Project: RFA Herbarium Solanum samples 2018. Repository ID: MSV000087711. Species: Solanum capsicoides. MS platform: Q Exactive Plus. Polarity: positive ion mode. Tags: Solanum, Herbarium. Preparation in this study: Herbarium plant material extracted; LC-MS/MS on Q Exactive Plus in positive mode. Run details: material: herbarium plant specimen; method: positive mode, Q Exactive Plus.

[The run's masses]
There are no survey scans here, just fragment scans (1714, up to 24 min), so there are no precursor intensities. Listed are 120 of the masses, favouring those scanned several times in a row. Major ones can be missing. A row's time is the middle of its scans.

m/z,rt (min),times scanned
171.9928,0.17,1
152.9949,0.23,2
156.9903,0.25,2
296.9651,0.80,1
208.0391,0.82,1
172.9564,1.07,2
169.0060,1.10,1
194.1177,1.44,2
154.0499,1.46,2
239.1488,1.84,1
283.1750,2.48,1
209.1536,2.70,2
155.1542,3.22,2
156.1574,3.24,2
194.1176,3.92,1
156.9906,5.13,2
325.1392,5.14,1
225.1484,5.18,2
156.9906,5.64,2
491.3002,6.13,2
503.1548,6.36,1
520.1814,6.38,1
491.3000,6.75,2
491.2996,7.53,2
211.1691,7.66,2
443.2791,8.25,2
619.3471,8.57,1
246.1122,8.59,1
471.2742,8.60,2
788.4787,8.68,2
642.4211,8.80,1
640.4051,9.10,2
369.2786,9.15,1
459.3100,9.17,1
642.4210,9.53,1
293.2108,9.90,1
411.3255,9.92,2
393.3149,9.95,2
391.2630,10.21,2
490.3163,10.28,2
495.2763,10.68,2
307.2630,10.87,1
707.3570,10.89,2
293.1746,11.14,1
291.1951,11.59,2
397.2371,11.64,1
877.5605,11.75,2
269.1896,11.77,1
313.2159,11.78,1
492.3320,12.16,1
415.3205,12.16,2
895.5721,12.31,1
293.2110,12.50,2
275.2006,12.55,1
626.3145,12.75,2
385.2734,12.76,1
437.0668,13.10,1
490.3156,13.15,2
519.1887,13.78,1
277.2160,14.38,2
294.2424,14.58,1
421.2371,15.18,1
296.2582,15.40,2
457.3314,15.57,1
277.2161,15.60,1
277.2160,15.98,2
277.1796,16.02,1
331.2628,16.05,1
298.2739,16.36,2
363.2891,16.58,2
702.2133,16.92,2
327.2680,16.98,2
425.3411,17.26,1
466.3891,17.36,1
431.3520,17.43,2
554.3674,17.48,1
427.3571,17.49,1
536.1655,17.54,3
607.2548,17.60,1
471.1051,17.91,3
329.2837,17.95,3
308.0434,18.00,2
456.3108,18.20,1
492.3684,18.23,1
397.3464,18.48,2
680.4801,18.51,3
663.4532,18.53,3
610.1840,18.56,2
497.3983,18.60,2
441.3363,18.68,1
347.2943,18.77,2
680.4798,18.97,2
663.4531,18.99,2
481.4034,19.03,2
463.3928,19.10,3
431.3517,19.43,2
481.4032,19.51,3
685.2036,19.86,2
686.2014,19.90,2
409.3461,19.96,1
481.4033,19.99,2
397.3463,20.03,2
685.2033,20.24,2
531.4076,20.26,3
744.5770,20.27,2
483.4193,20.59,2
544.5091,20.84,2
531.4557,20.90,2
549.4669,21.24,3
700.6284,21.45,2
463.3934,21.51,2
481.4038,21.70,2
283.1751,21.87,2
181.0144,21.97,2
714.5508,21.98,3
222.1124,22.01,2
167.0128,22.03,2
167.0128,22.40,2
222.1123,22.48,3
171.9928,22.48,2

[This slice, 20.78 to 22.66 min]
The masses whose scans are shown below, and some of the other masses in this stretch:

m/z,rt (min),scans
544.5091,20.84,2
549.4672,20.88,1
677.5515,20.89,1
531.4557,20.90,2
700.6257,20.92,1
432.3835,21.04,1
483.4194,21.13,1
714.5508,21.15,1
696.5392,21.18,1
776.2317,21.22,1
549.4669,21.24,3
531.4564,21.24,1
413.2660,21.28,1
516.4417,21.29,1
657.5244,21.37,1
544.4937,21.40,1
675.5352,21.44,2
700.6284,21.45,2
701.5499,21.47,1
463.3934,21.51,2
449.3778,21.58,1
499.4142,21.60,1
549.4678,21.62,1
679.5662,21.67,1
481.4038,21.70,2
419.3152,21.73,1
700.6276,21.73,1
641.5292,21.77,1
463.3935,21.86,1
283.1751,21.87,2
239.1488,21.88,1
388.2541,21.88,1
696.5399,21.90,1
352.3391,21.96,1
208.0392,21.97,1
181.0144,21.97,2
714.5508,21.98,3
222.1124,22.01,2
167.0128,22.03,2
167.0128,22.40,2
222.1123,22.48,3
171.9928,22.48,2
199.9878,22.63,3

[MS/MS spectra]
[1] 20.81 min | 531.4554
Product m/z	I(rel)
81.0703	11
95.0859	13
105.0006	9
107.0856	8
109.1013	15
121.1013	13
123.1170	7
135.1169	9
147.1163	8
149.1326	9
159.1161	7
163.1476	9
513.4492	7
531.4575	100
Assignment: Small ions: 163.1476 C12H19+, 149.1326 C11H17+, 147.1163 C11H15+, 135.1169 C10H15+, 123.1170 C9H15+, 109.1013 C8H13+, 107.0856 C8H11+, 95.0859 C7H11+, 81.0703 C6H9+. Formula candidates: C38H59O+ 0.47. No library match.

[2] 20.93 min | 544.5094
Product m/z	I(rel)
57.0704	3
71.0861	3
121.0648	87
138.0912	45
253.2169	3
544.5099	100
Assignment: n-(4-Hydroxyphenethyl)octacosanamide, C36H65NO2, [M+H]+, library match (level 2). SMILES CCCCCCCCCCCCCCCCCCCCCCCCCCCC(=O)NCCc1ccc(O)cc1 Chain, branch and double-bond positions are not determined.
Assigned peaks:
- 544.5099 = C36H66NO2+ precursor
- 138.0912 = C8H12NO+
- 121.0648 = C8H9O+
- 71.0861 = C5H11+
- 57.0704 = C4H9+

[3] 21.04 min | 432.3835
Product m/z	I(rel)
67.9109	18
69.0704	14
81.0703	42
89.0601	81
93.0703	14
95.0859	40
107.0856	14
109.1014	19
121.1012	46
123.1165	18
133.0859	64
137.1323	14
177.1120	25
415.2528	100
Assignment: Composition C28H50NO2+; not identified further. Another ion of the same compound would help confirm this.
Assigned peaks:
- 137.1323 = C10H17+
- 123.1165 = C9H15+
- 109.1014 = C8H13+
- 107.0856 = C8H11+
- 95.0859 = C7H11+
- 93.0703 = C7H9+
- 81.0703 = C6H9+
- 69.0704 = C5H9+

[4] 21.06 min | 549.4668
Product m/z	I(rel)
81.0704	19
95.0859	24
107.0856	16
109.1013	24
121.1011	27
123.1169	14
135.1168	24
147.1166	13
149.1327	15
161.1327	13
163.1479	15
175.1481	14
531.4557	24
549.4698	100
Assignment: Formula only (level 4): ion C38H61O2+; adduct uncertain.
Assigned peaks:
- 549.4698 = C38H61O2+ precursor
- 531.4557 = C38H59O+ loss of H2O
- 175.1481 = C13H19+
- 163.1479 = C12H19+
- 161.1327 = C12H17+
- 149.1327 = C11H17+
- 147.1166 = C11H15+
- 135.1168 = C10H15+
- 123.1169 = C9H15+
- 109.1013 = C8H13+
- 107.0856 = C8H11+
- 95.0859 = C7H11+
- 81.0704 = C6H9+

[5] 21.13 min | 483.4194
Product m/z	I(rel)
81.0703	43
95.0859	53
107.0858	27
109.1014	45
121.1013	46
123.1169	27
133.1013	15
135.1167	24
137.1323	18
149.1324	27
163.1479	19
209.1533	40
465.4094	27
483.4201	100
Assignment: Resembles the [M+H-H2O]+ spectrum of Allobetulin (CC1(C)CCC23CCC4(C)C(CCC5C6(C)CCC(O)C(C)(C)C6CCC54C)C2C1OC3, m/z 425.3778); the precursor differs by +C3H6O. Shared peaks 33, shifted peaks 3. Ion formula C33H55O2+. The formula is firmer than the structure.
Assigned peaks:
- 483.4201 = C33H55O2+ precursor
- 465.4094 = C33H53O+ loss of H2O
- 163.1479 = C12H19+
- 149.1324 = C11H17+
- 137.1323 = C10H17+
- 135.1167 = C10H15+
- 133.1013 = C10H13+
- 123.1169 = C9H15+
- 109.1014 = C8H13+
- 107.0858 = C8H11+
- 95.0859 = C7H11+
- 81.0703 = C6H9+

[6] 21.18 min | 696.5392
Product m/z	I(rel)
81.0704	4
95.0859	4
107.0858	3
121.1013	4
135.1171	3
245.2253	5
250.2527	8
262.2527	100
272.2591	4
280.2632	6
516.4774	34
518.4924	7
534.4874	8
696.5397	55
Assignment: Composition C40H74NO8+; not identified further. Class: Sphingolipids.
Assigned peaks:
- 696.5397 = C40H74NO8+ precursor
- 534.4874 = C34H64NO3+ loss of C6H10O5
- 518.4924 = C34H64NO2+ loss of C6H10O6
- 516.4774 = C34H62NO2+ loss of C6H12O6
- 280.2632 = C18H34NO+
- 262.2527 = C18H32N+
- 250.2527 = C17H32N+
- 95.0859 = C7H11+

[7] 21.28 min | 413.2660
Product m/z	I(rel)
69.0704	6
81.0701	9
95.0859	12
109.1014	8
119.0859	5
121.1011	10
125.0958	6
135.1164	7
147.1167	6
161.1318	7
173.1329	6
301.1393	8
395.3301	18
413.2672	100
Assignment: C24H38NaO4+; most likely C24H38O4 as [M+Na]+. No structure assigned.
Ranked candidates for C24H38O4 [M+Na]+:
- Apocholic acid, CC(CCC(=O)O)C1CCC2=C3CCC4CC(O)CCC4(C)C3CC(O)C21C: 28%
- 3beta,6beta-Dihydroxychol-4-en-24-oic Acid, CC(CCC(=O)O)C1CCC2C3CC(O)C4=CC(O)CCC4(C)C3CCC12C: 3%
- none of these: 69%
Assigned peaks:
- 413.2672 = C24H38NaO4+ precursor
- 173.1329 = C13H17+
- 161.1318 = C12H17+
- 147.1167 = C11H15+
- 135.1164 = C10H15+
- 125.0958 = C8H13O+
- 119.0859 = C9H11+
- 109.1014 = C8H13+
- 95.0859 = C7H11+
- 81.0701 = C6H9+
- 69.0704 = C5H9+

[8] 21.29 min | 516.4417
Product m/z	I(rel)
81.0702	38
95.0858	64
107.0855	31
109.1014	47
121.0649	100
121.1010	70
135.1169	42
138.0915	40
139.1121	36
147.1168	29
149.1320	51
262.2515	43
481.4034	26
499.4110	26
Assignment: Formula candidates: C33H58NO3+ 0.69. The first would be C33H57NO3 as [M+H]+. Assuming C33H58NO3+: fragment formulas: 481.4034 C33H53O2+, 149.1320 C11H17+, 147.1168 C11H15+, 139.1121 C9H15O+, 138.0915 C8H12NO+, 135.1169 C10H15+, 121.0649 C8H9O+, 109.1014 C8H13+, 107.0855 C8H11+, 95.0858 C7H11+, 81.0702 C6H9+. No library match.

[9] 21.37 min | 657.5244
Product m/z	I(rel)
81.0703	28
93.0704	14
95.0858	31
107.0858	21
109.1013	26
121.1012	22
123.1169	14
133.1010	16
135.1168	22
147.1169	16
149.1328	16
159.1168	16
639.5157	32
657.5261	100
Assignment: Neutral losses: H2O to 639.5157. Small ions: 159.1168 C12H15+, 149.1328 C11H17+, 147.1169 C11H15+, 135.1168 C10H15+, 133.1010 C10H13+, 123.1169 C9H15+, 109.1013 C8H13+, 107.0858 C8H11+, 95.0858 C7H11+, 93.0704 C7H9+, 81.0703 C6H9+. Formula: undetermined. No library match.

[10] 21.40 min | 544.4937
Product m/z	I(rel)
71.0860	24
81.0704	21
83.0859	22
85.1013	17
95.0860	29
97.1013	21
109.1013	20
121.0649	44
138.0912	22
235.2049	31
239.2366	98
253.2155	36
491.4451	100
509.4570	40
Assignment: Composition C32H66NO5+; not identified further.
Assigned peaks:
- 509.4570 = C32H61O4+ loss of H2O + NH3
- 491.4451 = C32H59O3+ loss of 2 H2O + NH3
- 253.2155 = C16H29O2+
- 239.2366 = C16H31O+
- 235.2049 = C16H27O+
- 121.0649 = C8H9O+
- 109.1013 = C8H13+
- 97.1013 = C7H13+
- 95.0860 = C7H11+
- 85.1013 = C6H13+
- 83.0859 = C6H11+
- 81.0704 = C6H9+
- 71.0860 = C5H11+

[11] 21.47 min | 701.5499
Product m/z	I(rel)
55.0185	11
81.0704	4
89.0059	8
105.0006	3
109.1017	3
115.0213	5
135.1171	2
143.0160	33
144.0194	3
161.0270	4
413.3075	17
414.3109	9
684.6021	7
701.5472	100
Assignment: Small ions: 135.1171 C10H15+, 109.1017 C8H13+. Formula: undetermined. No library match.

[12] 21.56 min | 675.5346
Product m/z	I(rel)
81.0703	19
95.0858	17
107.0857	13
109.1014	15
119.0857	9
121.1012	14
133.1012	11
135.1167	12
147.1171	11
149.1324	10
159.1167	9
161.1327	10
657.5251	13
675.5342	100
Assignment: Neutral losses: H2O to 657.5251. Formula candidates: C45H71O4+ 0.87. The first would be C45H70O4 as [M+H]+. Assuming C45H71O4+: fragments: 657.5251 C45H69O3+, 161.1327 C12H17+, 159.1167 C12H15+, 149.1324 C11H17+, 147.1171 C11H15+, 135.1167 C10H15+, 133.1012 C10H13+, 119.0857 C9H11+, 109.1014 C8H13+, 107.0857 C8H11+, 95.0858 C7H11+, 81.0703 C6H9+. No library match.

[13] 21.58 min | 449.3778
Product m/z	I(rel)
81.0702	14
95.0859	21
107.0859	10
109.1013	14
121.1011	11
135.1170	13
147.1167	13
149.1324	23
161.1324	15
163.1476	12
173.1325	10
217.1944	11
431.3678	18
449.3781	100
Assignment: Level 4: C32H49O+.
Assigned peaks:
- 449.3781 = C32H49O+ precursor
- 431.3678 = C32H47+ loss of H2O
- 217.1944 = C16H25+
- 173.1325 = C13H17+
- 163.1476 = C12H19+
- 161.1324 = C12H17+
- 149.1324 = C11H17+
- 147.1167 = C11H15+
- 135.1170 = C10H15+
- 109.1013 = C8H13+
- 107.0859 = C8H11+
- 95.0859 = C7H11+
- 81.0702 = C6H9+

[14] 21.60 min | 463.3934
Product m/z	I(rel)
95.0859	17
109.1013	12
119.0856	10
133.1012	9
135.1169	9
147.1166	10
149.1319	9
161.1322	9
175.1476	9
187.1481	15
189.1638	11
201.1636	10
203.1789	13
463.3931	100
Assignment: Ion formula probably C33H51O+.
Assigned peaks:
- 463.3931 = C33H51O+ precursor
- 203.1789 = C15H23+
- 201.1636 = C15H21+
- 189.1638 = C14H21+
- 187.1481 = C14H19+
- 175.1476 = C13H19+
- 161.1322 = C12H17+
- 149.1319 = C11H17+
- 147.1166 = C11H15+
- 135.1169 = C10H15+
- 133.1012 = C10H13+
- 119.0856 = C9H11+
- 109.1013 = C8H13+
- 95.0859 = C7H11+

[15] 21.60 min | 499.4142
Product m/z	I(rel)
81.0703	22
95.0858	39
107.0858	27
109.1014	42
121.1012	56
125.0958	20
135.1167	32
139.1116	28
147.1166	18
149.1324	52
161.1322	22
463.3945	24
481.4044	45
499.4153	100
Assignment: Level 3: related to the [M+H-2H2O]+ ion of Protopanaxatriol, CC(C)=CCCC(C)(O)C1CCC2(C)C1C(O)CC1C3(C)CCC(O)C(C)(C)C3C(O)CC12C, with +C3H6O (+58.0419 Da). 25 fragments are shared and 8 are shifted. Ion formula C33H55O3+. The scaffold is a hypothesis.
Assigned peaks:
- 499.4153 = C33H55O3+ precursor
- 481.4044 = C33H53O2+ loss of H2O
- 463.3945 = C33H51O+ loss of 2 H2O
- 161.1322 = C12H17+
- 149.1324 = C11H17+
- 147.1166 = C11H15+
- 139.1116 = C9H15O+
- 135.1167 = C10H15+
- 125.0958 = C8H13O+
- 109.1014 = C8H13+
- 107.0858 = C8H11+
- 95.0858 = C7H11+
- 81.0703 = C6H9+

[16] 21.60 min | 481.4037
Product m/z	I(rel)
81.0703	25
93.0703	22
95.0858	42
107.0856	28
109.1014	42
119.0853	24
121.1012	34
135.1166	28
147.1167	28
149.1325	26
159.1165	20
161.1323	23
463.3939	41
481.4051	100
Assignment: Composition C33H53O2+; not identified further.
Assigned peaks:
- 481.4051 = C33H53O2+ precursor
- 463.3939 = C33H51O+ loss of H2O
- 161.1323 = C12H17+
- 159.1165 = C12H15+
- 149.1325 = C11H17+
- 147.1167 = C11H15+
- 135.1166 = C10H15+
- 119.0853 = C9H11+
- 109.1014 = C8H13+
- 107.0856 = C8H11+
- 95.0858 = C7H11+
- 93.0703 = C7H9+
- 81.0703 = C6H9+

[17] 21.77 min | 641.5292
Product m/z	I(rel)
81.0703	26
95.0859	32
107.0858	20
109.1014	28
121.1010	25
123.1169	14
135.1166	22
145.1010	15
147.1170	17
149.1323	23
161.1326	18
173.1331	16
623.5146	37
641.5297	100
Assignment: Small ions: 161.1326 C12H17+, 149.1323 C11H17+, 147.1170 C11H15+, 145.1010 C11H13+, 135.1166 C10H15+, 123.1169 C9H15+, 109.1014 C8H13+, 107.0858 C8H11+, 95.0859 C7H11+, 81.0703 C6H9+. Formula: undetermined. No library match.

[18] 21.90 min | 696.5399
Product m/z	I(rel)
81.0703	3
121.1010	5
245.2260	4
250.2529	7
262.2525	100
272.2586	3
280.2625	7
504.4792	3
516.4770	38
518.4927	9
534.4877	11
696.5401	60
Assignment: C40H74NO8+; most likely C40H73NO8 as [M+H]+. No structure assigned. Class: Sphingolipids.
Assigned peaks:
- 696.5401 = C40H74NO8+ precursor
- 534.4877 = C34H64NO3+ loss of C6H10O5
- 518.4927 = C34H64NO2+ loss of C6H10O6
- 516.4770 = C34H62NO2+ loss of C6H12O6
- 280.2625 = C18H34NO+
- 262.2525 = C18H32N+
- 250.2529 = C17H32N+
- 245.2260 = C18H29+

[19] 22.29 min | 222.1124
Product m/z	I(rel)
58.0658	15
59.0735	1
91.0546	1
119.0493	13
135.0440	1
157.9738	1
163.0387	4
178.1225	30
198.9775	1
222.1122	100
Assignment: Composition C12H16NO3+; not identified further.
Ranked candidates for C12H16NO3 [M]+:
- C[N+](C)(C)CC(=O)c1ccc(C(=O)O)cc1 (in silico): 9%
- C[N+](C)(C)C(C(=O)O)C(=O)c1ccccc1 (in silico): 7%
- none of these: 84%
Assigned peaks:
- 222.1122 = C12H16NO3+ precursor
- 178.1225 = C11H16NO+ loss of CO2
- 163.0387 = C9H7O3+ loss of C3H9N
- 119.0493 = C8H7O+ loss of C4H9NO2
- 91.0546 = C7H7+ loss of C5H9NO3
- 58.0658 = C3H8N+ loss of C9H8O3

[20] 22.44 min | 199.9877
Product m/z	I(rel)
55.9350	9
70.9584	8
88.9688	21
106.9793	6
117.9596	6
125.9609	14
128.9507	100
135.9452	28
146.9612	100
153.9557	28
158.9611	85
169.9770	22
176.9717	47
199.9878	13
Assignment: Likely inorganic or metal-containing ion.

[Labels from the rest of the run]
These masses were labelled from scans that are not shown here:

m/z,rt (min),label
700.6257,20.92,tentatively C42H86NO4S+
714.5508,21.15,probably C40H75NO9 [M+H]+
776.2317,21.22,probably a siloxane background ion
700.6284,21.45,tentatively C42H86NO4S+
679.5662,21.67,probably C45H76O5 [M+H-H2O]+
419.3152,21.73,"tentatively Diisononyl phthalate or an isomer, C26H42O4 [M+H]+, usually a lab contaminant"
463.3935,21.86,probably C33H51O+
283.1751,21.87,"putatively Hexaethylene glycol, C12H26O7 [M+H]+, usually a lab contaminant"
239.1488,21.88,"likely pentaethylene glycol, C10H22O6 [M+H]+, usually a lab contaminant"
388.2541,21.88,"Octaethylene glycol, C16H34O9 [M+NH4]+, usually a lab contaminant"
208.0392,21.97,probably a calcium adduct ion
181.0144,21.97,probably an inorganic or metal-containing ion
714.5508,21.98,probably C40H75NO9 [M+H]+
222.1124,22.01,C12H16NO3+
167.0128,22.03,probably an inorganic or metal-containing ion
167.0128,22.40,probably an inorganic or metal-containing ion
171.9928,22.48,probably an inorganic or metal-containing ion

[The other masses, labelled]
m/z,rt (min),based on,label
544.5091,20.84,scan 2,"putatively n-(4-Hydroxyphenethyl)octacosanamide or an isomer, C36H65NO2 [M+H]+"
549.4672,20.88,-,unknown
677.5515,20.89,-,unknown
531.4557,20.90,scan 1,unknown
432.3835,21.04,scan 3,probably C28H50NO2+
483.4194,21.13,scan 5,C33H55O2+
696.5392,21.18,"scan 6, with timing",probably [M+H-H2O]+ of the molecule that gives 714.5508 (C40H75NO9)
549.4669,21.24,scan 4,C38H61O2+
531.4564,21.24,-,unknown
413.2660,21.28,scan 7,probably C24H38O4 [M+Na]+
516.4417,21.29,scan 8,unknown
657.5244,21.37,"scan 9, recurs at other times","unknown (perhaps background, or a peak's tail)"
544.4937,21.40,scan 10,C32H66NO5+
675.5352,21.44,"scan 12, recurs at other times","unknown (perhaps background, or a peak's tail)"
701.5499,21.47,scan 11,unknown
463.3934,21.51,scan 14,tentatively C33H51O+
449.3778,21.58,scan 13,C32H49O+
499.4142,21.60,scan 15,C33H55O3+
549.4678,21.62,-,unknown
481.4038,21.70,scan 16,C33H53O2+
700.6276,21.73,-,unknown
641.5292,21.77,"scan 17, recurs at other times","unknown (perhaps background, or a peak's tail)"
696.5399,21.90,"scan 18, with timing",probably [M+H-H2O]+ of the molecule that gives 714.5508 (C40H75NO9)
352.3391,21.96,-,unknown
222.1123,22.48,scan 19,C12H16NO3+
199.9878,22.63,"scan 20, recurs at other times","probably an inorganic or metal-containing ion (perhaps background, or a peak's tail)"

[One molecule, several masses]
- At 21.15 min, 2 masses probably come from one molecule, C40H75NO9: 714.5508 [M+H]+ and 696.5392 [M+H-H2O]+.
- At 21.98 min, 2 masses probably come from one molecule, C40H75NO9: 714.5508 [M+H]+ and 696.5399 [M+H-H2O]+.